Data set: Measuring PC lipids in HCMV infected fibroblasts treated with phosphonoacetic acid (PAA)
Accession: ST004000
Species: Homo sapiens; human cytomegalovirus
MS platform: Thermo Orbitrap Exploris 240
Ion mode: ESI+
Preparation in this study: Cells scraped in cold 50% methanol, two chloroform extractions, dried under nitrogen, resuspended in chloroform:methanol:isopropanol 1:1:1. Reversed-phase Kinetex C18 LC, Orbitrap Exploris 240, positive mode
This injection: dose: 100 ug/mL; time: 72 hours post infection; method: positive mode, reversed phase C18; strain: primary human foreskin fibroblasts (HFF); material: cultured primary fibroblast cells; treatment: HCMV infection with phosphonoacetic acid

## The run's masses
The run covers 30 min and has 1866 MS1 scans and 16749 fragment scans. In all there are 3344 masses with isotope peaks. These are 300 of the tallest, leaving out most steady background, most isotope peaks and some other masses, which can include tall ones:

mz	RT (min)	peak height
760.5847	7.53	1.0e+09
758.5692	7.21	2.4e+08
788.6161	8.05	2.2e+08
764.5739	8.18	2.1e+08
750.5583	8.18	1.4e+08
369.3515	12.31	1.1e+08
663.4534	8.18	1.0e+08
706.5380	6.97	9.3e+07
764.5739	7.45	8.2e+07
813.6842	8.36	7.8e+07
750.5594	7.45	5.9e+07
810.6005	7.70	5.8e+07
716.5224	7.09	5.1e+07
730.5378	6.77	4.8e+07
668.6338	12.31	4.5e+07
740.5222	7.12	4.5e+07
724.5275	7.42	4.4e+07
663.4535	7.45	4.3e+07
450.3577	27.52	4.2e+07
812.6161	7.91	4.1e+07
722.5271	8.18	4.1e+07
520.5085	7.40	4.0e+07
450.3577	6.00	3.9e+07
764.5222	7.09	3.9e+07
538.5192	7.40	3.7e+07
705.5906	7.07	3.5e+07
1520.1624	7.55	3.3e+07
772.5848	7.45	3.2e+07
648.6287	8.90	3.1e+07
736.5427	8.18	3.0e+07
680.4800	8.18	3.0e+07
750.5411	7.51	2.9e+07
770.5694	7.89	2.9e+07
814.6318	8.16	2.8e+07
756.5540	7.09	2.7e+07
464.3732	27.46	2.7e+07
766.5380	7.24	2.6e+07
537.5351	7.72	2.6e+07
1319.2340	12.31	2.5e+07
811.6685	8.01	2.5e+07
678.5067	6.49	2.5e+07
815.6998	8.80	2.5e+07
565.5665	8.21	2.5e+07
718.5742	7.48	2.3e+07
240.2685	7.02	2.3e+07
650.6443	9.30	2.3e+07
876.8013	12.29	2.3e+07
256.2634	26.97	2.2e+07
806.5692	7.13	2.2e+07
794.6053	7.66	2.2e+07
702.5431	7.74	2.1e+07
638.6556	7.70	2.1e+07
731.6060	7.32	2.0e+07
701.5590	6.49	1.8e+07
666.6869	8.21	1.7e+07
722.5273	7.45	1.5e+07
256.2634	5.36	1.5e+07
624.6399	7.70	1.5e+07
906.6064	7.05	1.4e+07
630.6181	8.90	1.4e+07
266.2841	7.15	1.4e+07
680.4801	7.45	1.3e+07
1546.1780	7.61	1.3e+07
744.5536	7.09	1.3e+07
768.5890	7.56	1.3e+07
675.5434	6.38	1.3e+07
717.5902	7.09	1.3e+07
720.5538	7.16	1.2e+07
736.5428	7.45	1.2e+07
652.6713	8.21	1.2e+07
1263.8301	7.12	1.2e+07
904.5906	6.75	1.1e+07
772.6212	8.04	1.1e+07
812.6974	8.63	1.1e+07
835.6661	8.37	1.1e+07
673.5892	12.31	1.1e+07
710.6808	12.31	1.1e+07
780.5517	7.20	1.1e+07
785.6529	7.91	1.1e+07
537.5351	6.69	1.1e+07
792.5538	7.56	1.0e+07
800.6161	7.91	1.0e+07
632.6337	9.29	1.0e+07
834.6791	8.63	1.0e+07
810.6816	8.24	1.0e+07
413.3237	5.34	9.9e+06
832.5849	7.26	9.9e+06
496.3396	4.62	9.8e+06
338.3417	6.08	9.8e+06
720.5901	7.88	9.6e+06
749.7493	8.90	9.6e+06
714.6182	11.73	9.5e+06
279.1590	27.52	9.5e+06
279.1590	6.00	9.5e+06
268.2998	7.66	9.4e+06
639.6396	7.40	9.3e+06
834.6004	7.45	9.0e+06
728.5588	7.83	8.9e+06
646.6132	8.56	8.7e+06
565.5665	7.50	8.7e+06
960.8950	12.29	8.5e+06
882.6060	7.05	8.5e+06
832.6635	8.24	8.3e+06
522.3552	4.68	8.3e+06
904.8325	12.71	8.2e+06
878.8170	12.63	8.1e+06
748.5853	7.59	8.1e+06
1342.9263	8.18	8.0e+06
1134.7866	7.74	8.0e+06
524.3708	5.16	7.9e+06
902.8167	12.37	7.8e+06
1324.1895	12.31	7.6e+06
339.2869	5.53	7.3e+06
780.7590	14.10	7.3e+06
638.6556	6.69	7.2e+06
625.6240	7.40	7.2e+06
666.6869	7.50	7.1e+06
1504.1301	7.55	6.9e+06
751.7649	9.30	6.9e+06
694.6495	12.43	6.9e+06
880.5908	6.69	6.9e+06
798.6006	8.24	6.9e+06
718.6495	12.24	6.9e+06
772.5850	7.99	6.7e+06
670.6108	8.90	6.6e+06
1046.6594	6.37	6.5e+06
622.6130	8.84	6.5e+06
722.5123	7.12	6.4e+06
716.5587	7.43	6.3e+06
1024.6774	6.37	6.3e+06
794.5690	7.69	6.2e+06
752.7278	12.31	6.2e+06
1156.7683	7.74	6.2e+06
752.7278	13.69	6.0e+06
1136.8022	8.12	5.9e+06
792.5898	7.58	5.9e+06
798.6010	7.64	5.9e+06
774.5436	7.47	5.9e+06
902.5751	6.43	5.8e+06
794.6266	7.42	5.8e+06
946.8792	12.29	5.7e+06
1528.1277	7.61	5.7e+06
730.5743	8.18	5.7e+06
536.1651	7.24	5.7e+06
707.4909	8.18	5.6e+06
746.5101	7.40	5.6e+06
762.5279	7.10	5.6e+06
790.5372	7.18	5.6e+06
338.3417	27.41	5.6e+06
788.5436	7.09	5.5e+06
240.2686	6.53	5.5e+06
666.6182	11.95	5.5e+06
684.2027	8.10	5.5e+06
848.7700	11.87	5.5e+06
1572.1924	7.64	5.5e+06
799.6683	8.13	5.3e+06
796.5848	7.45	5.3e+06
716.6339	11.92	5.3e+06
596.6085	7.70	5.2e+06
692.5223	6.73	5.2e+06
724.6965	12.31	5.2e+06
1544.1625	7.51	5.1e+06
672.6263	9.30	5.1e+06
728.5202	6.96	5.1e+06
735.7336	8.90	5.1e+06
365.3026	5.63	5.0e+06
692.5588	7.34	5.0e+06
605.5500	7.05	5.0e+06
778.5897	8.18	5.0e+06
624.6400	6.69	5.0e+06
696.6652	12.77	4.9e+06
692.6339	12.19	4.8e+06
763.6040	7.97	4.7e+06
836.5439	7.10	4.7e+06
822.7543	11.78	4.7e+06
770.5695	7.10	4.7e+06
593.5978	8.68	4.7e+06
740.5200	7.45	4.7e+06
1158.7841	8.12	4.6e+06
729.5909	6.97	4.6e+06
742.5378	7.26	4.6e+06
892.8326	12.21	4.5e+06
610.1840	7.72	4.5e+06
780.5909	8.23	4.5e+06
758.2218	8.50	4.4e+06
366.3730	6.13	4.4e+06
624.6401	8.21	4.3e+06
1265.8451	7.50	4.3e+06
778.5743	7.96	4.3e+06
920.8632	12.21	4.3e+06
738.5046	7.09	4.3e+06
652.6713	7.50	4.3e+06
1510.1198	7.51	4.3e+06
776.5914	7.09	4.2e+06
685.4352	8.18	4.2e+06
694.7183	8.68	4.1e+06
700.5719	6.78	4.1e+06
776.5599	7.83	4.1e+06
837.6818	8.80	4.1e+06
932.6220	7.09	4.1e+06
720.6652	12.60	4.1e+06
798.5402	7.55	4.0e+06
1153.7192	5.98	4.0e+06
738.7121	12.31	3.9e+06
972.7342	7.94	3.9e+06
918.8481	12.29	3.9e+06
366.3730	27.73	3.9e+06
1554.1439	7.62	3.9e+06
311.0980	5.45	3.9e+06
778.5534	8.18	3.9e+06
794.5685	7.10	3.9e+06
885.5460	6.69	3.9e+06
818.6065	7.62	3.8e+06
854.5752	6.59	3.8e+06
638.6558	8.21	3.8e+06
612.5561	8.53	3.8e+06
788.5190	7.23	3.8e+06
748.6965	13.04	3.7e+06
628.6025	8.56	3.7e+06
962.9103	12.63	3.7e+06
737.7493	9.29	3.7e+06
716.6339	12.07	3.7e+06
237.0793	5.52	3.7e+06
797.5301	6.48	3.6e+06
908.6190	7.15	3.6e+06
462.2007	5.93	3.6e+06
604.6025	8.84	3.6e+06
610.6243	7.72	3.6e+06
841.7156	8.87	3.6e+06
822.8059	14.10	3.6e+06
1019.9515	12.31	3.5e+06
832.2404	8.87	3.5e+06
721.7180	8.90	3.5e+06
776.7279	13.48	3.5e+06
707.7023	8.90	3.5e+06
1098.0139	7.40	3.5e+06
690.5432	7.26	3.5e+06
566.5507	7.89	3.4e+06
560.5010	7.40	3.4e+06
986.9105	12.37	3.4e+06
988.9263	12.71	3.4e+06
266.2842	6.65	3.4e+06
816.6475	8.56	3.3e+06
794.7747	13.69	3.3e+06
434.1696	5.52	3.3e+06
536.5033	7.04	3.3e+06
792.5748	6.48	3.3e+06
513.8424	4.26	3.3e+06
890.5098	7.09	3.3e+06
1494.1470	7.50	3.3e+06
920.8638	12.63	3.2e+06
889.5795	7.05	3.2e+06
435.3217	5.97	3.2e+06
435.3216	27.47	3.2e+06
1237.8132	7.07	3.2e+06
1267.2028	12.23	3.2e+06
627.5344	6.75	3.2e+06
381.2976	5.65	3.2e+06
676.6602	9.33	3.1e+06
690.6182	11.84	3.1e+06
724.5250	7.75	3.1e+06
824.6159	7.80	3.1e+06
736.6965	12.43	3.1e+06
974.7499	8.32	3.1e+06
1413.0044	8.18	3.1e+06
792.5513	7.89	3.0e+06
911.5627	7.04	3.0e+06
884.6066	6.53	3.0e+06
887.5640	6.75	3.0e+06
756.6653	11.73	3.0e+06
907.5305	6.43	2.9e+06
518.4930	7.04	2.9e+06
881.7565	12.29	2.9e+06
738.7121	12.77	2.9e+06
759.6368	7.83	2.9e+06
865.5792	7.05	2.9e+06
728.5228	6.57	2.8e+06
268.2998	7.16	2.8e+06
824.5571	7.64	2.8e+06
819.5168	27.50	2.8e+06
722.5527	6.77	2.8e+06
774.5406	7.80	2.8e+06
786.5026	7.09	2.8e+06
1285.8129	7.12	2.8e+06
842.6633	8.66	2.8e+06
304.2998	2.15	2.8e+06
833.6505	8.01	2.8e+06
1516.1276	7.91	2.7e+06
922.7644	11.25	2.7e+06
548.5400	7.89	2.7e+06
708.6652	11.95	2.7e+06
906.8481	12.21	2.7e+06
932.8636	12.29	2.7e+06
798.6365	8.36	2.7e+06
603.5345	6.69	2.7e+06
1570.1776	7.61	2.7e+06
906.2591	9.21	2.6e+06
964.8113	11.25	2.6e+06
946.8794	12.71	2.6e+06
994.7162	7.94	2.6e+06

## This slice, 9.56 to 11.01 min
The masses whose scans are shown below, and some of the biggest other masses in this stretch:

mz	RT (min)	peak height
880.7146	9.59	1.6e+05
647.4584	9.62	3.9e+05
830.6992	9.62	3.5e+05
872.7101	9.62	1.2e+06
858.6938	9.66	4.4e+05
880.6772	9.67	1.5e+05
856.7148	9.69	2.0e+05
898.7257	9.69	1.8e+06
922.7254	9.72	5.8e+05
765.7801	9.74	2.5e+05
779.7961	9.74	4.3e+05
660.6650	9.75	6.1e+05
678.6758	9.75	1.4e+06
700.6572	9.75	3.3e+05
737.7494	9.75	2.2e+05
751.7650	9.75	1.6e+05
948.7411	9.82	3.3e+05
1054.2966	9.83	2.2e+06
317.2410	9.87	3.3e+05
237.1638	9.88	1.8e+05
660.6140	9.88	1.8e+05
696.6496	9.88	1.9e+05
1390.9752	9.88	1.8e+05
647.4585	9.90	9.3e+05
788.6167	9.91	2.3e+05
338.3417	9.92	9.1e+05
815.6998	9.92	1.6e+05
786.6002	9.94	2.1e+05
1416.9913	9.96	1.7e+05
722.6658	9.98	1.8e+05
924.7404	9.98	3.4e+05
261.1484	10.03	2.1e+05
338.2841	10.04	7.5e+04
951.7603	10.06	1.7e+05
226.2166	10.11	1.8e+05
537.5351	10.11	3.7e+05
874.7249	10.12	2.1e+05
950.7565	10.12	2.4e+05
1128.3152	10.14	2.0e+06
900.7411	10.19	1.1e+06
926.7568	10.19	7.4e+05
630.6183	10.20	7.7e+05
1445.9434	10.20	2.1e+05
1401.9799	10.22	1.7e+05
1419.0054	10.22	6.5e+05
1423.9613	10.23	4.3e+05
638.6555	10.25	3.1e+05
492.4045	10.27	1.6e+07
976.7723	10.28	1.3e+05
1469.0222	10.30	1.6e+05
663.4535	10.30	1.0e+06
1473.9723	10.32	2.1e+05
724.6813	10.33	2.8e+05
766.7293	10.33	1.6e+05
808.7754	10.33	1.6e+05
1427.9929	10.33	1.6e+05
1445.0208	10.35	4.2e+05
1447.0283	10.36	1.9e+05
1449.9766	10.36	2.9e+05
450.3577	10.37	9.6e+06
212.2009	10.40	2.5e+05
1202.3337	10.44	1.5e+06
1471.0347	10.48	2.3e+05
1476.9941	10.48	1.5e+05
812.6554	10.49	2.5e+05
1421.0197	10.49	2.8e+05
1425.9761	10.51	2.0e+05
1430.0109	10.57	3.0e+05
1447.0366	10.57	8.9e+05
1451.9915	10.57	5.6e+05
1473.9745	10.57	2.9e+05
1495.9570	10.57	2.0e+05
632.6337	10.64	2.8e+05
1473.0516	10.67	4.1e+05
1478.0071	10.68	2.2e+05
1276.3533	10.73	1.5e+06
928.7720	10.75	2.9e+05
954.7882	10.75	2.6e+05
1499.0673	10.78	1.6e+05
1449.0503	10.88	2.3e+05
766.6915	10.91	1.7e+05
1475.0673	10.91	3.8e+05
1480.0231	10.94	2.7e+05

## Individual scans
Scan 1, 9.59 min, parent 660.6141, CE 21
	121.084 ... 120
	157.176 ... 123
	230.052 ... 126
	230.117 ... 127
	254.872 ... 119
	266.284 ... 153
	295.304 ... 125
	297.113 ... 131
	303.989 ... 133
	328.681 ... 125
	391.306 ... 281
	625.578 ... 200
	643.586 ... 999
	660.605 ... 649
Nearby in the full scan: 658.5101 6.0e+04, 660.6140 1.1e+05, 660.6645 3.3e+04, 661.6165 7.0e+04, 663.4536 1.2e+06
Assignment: Neutral losses: H2O + NH3 to 625.578. Ranked ion formulas (unconfirmed): C39H82NO6+, score 0.88. The first would be C39H78O6 as [M+NH4]+. Assuming C39H82NO6+: peaks explained: 643.586 C39H79O6+, 625.578 C39H77O5+, 391.306 C21H43O6+, 266.284 C18H36N+.

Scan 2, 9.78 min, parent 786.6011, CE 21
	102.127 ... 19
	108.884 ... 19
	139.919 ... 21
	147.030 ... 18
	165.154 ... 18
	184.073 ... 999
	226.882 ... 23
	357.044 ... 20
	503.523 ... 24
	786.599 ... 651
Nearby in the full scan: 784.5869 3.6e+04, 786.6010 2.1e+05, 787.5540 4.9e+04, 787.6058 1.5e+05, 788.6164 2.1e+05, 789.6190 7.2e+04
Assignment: [M+H]+ of PC 36:2, C44H84NO8P (rule-based lipid annotation).
Peak assignments:
  184.073 C5H15NO4P+
  786.599 precursor

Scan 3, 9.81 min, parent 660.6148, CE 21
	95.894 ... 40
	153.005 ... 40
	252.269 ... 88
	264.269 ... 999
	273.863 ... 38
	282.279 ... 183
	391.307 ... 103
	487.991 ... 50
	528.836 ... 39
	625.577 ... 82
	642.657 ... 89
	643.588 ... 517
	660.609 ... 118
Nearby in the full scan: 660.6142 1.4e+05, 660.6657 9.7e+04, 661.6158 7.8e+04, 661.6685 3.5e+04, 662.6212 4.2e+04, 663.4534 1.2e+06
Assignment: Neutral losses: NH3 to 643.588. Ranked ion formulas (unconfirmed): C39H82NO6+, score 0.39.

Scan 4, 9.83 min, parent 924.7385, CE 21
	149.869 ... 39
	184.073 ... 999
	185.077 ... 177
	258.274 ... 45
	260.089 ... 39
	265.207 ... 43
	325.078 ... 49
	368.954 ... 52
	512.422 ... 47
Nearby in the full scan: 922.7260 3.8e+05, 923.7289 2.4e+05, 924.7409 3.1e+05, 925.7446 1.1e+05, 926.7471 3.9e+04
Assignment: Lipid: PC 46:3 (C54H102NO8P, [M+H]+).
Peak assignments:
  184.073 C5H15NO4P+
  512.422 C30H59NO3P+

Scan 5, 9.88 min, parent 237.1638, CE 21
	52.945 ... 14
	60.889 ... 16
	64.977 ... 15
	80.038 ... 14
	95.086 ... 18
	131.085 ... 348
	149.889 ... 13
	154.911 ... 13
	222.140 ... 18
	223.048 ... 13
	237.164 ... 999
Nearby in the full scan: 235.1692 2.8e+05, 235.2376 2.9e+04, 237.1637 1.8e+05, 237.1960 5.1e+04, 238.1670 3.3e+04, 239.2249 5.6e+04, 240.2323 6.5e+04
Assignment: Best ion formula, uncertain: C18H21+. (p = 0.78).
Peak assignments:
  95.086 C7H11+
  131.085 C10H11+
  237.164 precursor

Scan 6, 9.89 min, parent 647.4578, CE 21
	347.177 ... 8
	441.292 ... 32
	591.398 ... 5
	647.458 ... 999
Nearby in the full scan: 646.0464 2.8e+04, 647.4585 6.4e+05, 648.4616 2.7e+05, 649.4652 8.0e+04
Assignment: C42H64O3P+; most likely C42H63O3P as [M+H]+. No structure assigned. (p = 0.96). Likely class: Benzene and substituted derivatives.
Peak assignments:
  347.177 C20H28O3P+
  647.458 precursor
Chance of each structure for C42H63O3P [M+H]+:
  Irgafos 168, CC(C)(C)c1ccc(OP(Oc2ccc(C(C)(C)C)cc2C(C)(C)C)Oc2ccc(C(C)(C)C)cc2C(C)(C)C)c(C(C)(C)C)c1: 0.44
  tris(3,5-ditert-butylphenyl) phosphite, CC(C)(C)c1cc(OP(Oc2cc(C(C)(C)C)cc(C(C)(C)C)c2)Oc2cc(C(C)(C)C)cc(C(C)(C)C)c2)cc(C(C)(C)C)c1: 0.03
  something else: 0.53

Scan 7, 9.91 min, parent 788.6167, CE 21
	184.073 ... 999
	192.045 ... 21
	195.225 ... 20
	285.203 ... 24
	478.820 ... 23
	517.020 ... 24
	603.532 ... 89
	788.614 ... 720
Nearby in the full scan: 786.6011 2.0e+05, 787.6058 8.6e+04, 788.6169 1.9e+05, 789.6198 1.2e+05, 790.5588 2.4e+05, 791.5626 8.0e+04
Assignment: phosphatidylcholine; PC 36:1; C44H86NO8P; [M+H]+.
Peak assignments:
  184.073 C5H15NO4P+
  788.614 precursor

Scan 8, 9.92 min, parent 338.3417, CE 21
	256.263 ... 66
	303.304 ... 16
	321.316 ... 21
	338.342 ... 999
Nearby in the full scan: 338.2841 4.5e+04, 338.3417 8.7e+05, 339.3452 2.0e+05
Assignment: The ion is C22H44NO+. (p = 0.96).
Peak assignments:
  256.263 C16H34NO+ (loss of C6H10)
  303.304 C22H39+ (loss of H2O + NH3)
  321.316 C22H41O+ (loss of NH3)
  338.342 precursor

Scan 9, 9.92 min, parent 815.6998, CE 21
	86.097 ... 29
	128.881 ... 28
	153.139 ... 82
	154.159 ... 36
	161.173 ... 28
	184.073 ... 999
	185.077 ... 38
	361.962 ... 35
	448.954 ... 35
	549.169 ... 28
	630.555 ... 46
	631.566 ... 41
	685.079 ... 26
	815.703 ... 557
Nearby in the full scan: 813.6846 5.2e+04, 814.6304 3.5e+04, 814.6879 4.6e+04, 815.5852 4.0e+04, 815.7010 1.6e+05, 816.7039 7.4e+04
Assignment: Fragments are those of a sphingomyelin. Mass fits SM 42:1;O2, C47H95N2O6P, as [M+H]+. Sum composition; the individual chains are not resolved.
Peak assignments:
  153.139 C9H17N2+
  184.073 C5H15NO4P+
  815.703 precursor

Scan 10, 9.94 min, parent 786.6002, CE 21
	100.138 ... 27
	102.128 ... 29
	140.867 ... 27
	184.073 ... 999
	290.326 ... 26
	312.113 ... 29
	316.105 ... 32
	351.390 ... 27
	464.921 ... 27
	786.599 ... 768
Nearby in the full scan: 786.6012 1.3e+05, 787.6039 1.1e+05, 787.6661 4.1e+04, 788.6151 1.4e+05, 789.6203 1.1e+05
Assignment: Lipid: PC 36:2 (C44H84NO8P, [M+H]+). Sum composition; the individual chains are not resolved.
Peak assignments:
  184.073 C5H15NO4P+
  786.599 precursor

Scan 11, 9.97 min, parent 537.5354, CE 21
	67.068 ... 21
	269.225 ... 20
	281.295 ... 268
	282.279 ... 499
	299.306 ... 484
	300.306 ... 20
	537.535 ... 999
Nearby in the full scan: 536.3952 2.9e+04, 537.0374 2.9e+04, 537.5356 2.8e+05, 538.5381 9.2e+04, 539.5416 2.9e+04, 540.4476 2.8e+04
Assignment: The ion is C34H69N2O2+. (p = 1.00). Likely class: Fatty Acyls.
Peak assignments:
  281.295 C18H37N2+
  282.279 C18H36NO+
  299.306 C18H39N2O+
  537.535 precursor

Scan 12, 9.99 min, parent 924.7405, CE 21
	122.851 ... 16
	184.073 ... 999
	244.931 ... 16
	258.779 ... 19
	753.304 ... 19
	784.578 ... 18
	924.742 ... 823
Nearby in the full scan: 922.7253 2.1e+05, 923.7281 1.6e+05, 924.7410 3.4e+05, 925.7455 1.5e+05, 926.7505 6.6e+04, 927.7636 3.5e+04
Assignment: phosphatidylcholine; PC 46:3; C54H102NO8P; [M+H]+.
Peak assignments:
  184.073 C5H15NO4P+
  924.742 precursor

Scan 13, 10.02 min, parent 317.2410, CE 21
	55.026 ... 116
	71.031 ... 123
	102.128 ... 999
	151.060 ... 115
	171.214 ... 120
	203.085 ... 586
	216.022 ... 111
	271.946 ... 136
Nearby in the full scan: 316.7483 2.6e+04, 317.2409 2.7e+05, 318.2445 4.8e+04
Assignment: Unknown.

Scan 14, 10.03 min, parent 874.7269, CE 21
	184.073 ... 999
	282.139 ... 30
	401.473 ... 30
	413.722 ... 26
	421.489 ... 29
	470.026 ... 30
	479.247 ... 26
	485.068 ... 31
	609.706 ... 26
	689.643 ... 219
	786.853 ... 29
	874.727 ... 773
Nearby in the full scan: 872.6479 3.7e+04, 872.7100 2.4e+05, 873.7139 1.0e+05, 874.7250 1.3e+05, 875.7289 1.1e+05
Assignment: phosphatidylcholine; PC 42:0; C50H100NO8P; [M+H]+.
Peak assignments:
  184.073 C5H15NO4P+
  689.643 C45H85O4+
  874.727 precursor

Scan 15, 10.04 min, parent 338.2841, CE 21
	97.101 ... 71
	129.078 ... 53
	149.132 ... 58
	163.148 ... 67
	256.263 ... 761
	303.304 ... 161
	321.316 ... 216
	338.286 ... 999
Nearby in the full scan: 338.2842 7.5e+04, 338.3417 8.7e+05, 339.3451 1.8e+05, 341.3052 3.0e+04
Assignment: Unassigned. The spectrum may be mixed.

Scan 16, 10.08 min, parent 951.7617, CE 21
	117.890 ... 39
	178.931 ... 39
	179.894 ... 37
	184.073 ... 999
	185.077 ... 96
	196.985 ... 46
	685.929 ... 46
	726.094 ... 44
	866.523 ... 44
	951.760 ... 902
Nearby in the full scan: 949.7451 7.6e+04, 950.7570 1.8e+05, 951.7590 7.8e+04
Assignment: Tentatively the lipid PC 48:4 (C56H104NO8P, [M+H]+). The selected precursor is its M+1 isotope peak. (p = 0.69)

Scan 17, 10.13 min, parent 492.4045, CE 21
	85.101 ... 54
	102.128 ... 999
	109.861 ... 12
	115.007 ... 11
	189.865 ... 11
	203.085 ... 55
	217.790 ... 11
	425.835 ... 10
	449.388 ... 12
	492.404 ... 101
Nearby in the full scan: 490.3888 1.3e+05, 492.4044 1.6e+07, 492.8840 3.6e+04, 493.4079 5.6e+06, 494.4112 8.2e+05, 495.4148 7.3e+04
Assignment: Best ion formula, uncertain: C30H54NO4+. (p = 0.51).
Peak assignments:
  85.101 C6H13+
  102.128 C6H16N+
  492.404 precursor

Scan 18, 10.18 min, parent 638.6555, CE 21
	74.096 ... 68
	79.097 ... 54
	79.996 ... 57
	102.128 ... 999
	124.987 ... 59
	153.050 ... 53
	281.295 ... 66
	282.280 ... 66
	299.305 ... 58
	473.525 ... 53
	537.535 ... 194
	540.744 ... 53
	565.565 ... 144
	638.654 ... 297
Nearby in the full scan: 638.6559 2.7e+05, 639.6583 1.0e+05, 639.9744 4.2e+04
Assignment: Ranked ion formulas (unconfirmed): C40H84N3O2+, score 0.59. Assuming C40H84N3O2+: fragments: 537.535 C34H69N2O2+, 299.305 C18H39N2O+, 282.280 C18H36NO+, 281.295 C18H37N2+, 102.128 C6H16N+, 74.096 C4H12N+.

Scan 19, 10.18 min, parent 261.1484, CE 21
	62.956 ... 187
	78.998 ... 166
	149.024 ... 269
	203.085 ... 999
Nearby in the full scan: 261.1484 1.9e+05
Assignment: Best ion formula, uncertain: C16H21O3+. This scan alone may not settle the call.

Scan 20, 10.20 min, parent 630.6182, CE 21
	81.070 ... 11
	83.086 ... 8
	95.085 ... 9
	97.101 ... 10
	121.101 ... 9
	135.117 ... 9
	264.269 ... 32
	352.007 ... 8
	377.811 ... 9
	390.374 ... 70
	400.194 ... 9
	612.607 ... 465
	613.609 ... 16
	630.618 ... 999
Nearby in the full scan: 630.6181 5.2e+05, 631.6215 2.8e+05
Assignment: The ion is C42H80NO2+. (p = 0.99).
Peak assignments:
  264.269 C18H34N+
  390.374 C26H48NO+
  612.607 C42H78NO+ (loss of H2O)
  630.618 precursor

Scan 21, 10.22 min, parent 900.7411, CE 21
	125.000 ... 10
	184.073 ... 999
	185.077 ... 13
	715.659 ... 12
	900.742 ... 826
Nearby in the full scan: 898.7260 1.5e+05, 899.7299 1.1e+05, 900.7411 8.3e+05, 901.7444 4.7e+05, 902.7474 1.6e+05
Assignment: Lipid PC 44:1 (C52H102NO8P, [M+H]+); chains and positions are not fixed. (p = 0.93).
Peak assignments:
  184.073 C5H15NO4P+
  900.742 precursor

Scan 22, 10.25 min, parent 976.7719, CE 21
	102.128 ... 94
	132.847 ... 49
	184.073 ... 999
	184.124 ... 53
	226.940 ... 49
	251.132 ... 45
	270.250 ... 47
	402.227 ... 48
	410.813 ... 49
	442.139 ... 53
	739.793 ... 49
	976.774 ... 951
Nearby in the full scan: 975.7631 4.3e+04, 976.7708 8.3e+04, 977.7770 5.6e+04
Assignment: Best ion formula, uncertain: C58H107NO8P+. (p = 0.57).
Peak assignments:
  102.128 C6H16N+
  184.073 C5H15NO4P+
  402.227 C23H32NO5+
  976.774 precursor

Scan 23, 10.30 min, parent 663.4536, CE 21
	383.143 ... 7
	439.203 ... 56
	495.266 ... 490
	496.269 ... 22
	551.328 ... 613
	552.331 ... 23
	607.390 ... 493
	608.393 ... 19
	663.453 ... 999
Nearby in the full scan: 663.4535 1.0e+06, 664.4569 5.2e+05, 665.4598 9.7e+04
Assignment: C42H63O4P, seen as [M+H]+. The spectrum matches Tris(2,4-di-tert-butylphenyl)phosphate, CC(C)(C)c1ccc(OP(=O)(Oc2ccc(C(C)(C)C)cc2C(C)(C)C)Oc2ccc(C(C)(C)C)cc2C(C)(C)C)c(C(C)(C)C)c1 (MSI level 2). Belongs to Organic phosphoric acids and derivatives.
Peak assignments:
  439.203 C26H32O4P+
  495.266 C30H40O4P+
  551.328 C34H48O4P+
  607.390 C38H56O4P+ (loss of C4H8)
  663.453 precursor

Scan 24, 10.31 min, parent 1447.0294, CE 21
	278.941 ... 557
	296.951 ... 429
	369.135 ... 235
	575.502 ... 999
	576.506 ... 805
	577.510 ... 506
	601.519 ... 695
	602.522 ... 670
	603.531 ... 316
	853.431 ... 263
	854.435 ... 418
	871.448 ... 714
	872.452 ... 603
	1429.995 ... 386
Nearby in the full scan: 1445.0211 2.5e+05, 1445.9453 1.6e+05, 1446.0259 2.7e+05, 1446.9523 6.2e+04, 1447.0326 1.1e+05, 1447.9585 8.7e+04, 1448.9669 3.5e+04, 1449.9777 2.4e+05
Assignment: The ion is C79H148NO17P2+. The selected precursor is its M+2 isotope peak.

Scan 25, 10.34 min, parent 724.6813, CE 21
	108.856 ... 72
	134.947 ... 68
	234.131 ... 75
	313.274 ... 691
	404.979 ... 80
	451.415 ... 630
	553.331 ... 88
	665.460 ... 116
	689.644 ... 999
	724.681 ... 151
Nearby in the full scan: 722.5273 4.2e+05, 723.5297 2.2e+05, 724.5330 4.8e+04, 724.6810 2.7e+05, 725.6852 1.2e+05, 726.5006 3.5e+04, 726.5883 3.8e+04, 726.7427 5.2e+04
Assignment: Fragments are those of a diacylglycerol. Mass fits DG 16:0_26:1, C45H86O5, as [M+NH4]+. Double-bond positions are not determined.
Peak assignments:
  313.274 C19H37O3+
  451.415 C29H55O3+
  689.644 C45H85O4+ (loss of H2O + NH3)
  724.681 precursor

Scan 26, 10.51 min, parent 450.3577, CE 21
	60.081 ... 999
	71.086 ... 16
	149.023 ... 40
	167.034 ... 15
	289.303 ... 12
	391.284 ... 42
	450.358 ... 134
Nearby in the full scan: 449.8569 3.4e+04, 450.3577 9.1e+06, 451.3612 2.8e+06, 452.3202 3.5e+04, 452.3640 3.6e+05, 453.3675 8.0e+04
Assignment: The ion is C27H48NO4+. (p = 0.97).
Peak assignments:
  60.081 C3H10N+
  149.023 C8H5O3+
  391.284 C24H39O4+ (loss of C3H9N)
  450.358 precursor

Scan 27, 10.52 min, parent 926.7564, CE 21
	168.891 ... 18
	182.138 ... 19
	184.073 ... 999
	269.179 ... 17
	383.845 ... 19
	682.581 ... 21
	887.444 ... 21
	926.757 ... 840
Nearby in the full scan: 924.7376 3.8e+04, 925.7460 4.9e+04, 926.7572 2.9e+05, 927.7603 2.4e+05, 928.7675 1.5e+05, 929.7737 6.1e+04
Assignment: Fragments are those of a phosphatidylcholine. Mass fits PC 46:2, C54H104NO8P, as [M+H]+.
Peak assignments:
  184.073 C5H15NO4P+
  926.757 precursor

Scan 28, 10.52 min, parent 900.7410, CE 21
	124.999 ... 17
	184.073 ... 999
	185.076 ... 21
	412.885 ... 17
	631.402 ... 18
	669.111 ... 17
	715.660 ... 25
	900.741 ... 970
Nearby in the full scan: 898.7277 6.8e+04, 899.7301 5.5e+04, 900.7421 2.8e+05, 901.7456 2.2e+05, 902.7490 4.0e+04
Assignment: phosphatidylcholine; PC 44:1; C52H102NO8P; [M+H]+.
Peak assignments:
  184.073 C5H15NO4P+
  900.741 precursor

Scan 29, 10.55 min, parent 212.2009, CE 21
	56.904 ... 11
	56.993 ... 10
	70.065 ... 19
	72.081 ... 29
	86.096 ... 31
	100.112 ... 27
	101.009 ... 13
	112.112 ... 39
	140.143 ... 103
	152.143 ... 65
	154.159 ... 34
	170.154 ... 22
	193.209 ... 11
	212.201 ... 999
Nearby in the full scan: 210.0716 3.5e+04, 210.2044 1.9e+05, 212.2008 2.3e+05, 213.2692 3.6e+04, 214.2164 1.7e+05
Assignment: The ion is C13H26NO+. (p = 0.99).
Peak assignments:
  70.065 C4H8N+
  72.081 C4H10N+
  86.096 C5H12N+
  100.112 C6H14N+
  112.112 C7H14N+
  140.143 C9H18N+ (loss of C4H8O)
  152.143 C10H18N+ (loss of C3H8O)
  154.159 C10H20N+ (loss of C3H6O)
  170.154 C10H20NO+ (loss of C3H6)
  212.201 precursor

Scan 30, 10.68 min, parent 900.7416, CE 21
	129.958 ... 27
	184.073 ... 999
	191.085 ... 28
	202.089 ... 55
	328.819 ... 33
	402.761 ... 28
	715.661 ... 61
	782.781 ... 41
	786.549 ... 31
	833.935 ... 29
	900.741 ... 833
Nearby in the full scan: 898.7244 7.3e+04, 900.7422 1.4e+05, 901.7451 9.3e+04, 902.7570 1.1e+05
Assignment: Lipid: PC 44:1 (C52H102NO8P, [M+H]+). Only the total of carbons and double bonds is known.
Peak assignments:
  184.073 C5H15NO4P+
  715.661 C47H87O4+
  900.741 precursor

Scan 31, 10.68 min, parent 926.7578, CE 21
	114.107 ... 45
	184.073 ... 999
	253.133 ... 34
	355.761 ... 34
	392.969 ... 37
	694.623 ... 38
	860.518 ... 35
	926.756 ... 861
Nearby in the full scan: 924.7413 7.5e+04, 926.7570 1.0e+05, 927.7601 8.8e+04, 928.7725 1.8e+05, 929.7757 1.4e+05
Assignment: phosphatidylcholine; PC 46:2; C54H104NO8P; [M+H]+.
Peak assignments:
  184.073 C5H15NO4P+
  926.756 precursor

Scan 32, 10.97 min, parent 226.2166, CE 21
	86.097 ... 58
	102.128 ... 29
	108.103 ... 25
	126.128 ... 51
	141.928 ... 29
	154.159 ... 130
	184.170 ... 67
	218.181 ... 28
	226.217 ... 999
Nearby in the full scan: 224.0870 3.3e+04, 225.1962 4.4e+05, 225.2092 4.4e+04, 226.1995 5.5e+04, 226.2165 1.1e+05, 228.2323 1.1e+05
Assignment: The ion is C14H28NO+. (p = 0.98).
Peak assignments:
  86.097 C5H12N+
  102.128 C6H16N+
  126.128 C8H16N+
  154.159 C10H20N+ (loss of C4H8O)
  184.170 C11H22NO+ (loss of C3H6)
  226.217 precursor

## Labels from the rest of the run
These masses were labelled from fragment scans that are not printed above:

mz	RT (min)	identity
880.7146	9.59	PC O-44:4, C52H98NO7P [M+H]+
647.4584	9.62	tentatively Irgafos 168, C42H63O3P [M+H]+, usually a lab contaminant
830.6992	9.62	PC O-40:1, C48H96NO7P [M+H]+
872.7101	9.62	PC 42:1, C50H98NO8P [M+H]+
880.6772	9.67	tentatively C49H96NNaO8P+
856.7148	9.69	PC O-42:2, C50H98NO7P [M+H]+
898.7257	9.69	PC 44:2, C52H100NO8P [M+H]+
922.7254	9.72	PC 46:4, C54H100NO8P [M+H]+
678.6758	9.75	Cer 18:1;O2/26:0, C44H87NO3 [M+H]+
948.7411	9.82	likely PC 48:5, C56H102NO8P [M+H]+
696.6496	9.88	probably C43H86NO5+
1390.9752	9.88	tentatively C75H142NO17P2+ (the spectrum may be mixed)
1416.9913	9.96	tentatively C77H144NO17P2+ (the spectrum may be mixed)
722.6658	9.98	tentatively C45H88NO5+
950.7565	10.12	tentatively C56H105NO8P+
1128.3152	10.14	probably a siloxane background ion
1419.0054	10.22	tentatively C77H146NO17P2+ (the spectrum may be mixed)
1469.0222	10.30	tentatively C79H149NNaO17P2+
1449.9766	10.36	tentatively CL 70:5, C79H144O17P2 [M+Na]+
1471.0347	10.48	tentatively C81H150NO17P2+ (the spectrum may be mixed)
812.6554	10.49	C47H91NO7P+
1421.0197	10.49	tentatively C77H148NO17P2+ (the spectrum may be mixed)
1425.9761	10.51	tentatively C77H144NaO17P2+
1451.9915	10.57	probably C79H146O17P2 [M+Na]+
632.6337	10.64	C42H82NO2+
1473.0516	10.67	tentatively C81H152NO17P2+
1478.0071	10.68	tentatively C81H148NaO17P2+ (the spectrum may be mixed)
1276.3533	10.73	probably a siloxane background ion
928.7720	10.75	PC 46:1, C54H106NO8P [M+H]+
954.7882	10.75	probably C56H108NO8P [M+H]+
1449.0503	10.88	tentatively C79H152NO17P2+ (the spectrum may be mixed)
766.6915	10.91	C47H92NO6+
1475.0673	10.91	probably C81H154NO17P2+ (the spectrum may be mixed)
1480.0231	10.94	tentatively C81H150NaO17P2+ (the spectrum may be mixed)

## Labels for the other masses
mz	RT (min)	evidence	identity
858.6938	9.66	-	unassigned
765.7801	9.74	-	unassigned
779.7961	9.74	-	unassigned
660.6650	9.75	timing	probably [M+H-H2O]+ of the molecule that gives 678.6758 (Cer 18:1;O2/26:0)
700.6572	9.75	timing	probably [M+Na]+ of the molecule that gives 678.6758 (Cer 18:1;O2/26:0)
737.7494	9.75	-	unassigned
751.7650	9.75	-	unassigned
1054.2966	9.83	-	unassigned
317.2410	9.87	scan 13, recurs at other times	unassigned (perhaps background, or a peak's tail)
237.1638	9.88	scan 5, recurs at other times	tentatively C18H21+ (perhaps background, or a peak's tail)
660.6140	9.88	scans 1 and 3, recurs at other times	unassigned (perhaps background, or a peak's tail)
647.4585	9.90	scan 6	probably C42H63O3P [M+H]+
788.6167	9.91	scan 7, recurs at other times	PC 36:1, C44H86NO8P [M+H]+ (perhaps background, or a peak's tail)
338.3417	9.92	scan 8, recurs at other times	C22H44NO+ (perhaps background, or a peak's tail)
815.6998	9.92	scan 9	SM 42:1;O2, C47H95N2O6P [M+H]+
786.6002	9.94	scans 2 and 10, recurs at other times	PC 36:2, C44H84NO8P [M+H]+ (perhaps background, or a peak's tail)
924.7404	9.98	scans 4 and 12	PC 46:3, C54H102NO8P [M+H]+
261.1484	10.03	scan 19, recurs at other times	tentatively C16H21O3+ (perhaps background, or a peak's tail)
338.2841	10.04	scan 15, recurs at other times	unassigned (perhaps background, or a peak's tail)
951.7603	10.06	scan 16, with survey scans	probably an isotope peak of 950.7565
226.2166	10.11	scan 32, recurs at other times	C14H28NO+ (perhaps background, or a peak's tail)
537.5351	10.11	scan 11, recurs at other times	C34H69N2O2+ (perhaps background, or a peak's tail)
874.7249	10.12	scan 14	PC 42:0, C50H100NO8P [M+H]+
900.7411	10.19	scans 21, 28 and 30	PC 44:1, C52H102NO8P [M+H]+
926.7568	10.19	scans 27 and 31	PC 46:2, C54H104NO8P [M+H]+
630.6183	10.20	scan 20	C42H80NO2+
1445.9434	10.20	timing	probably [M+2Na-H]+ of the molecule that gives 1419.0054 (tentatively C77H142O17P2)
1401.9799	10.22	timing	probably [M+H]+ of the molecule that gives 1419.0054 (tentatively C77H142O17P2)
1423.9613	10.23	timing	probably [M+Na]+ of the molecule that gives 1419.0054 (tentatively C77H142O17P2)
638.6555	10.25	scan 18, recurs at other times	unassigned (perhaps background, or a peak's tail)
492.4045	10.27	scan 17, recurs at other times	tentatively C30H54NO4+ (perhaps background, or a peak's tail)
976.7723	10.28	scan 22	tentatively C58H107NO8P+
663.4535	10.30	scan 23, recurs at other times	putatively Tris(2,4-di-tert-butylphenyl)phosphate, C42H63O4P [M+H]+, usually a lab contaminant (perhaps background, or a peak's tail)
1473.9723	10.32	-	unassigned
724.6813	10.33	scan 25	DG 16:0_26:1, C45H86O5 [M+NH4]+
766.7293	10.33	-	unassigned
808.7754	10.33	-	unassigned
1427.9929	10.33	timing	probably [M+H]+ of the molecule that gives 1449.9766 (tentatively CL 70:5)
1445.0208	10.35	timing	probably [M+NH4]+ of the molecule that gives 1449.9766 (tentatively CL 70:5)
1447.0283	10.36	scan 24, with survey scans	probably an isotope peak of 1445.0208
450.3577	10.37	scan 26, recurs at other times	C27H48NO4+ (perhaps background, or a peak's tail)
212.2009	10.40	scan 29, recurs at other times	C13H26NO+ (perhaps background, or a peak's tail)
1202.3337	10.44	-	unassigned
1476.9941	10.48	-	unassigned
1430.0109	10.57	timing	probably [M+H]+ of the molecule that gives 1451.9915 (C79H146O17P2)
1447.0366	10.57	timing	probably [M+NH4]+ of the molecule that gives 1451.9915 (C79H146O17P2)
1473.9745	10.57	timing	probably [M+2Na-H]+ of the molecule that gives 1451.9915 (C79H146O17P2)
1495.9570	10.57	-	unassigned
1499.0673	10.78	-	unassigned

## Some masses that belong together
- At 9.75 min, 3 masses probably come from one molecule, Cer 18:1;O2/26:0 (C44H87NO3): 678.6758 [M+H]+, 700.6572 [M+Na]+ and 660.6650 [M+H-H2O]+.
- At 10.22 min, 4 masses probably come from one molecule, C77H142O17P2: 1419.0054 [M+NH4]+, 1401.9799 [M+H]+, 1423.9613 [M+Na]+ and 1445.9434 [M+2Na-H]+.
- At 10.36 min, 3 masses probably come from one molecule, tentatively CL 70:5 (C79H144O17P2): 1449.9766 [M+Na]+, 1427.9929 [M+H]+ and 1445.0208 [M+NH4]+.
- At 10.57 min, 4 masses probably come from one molecule, C79H146O17P2: 1451.9915 [M+Na]+, 1430.0109 [M+H]+, 1447.0366 [M+NH4]+ and 1473.9745 [M+2Na-H]+.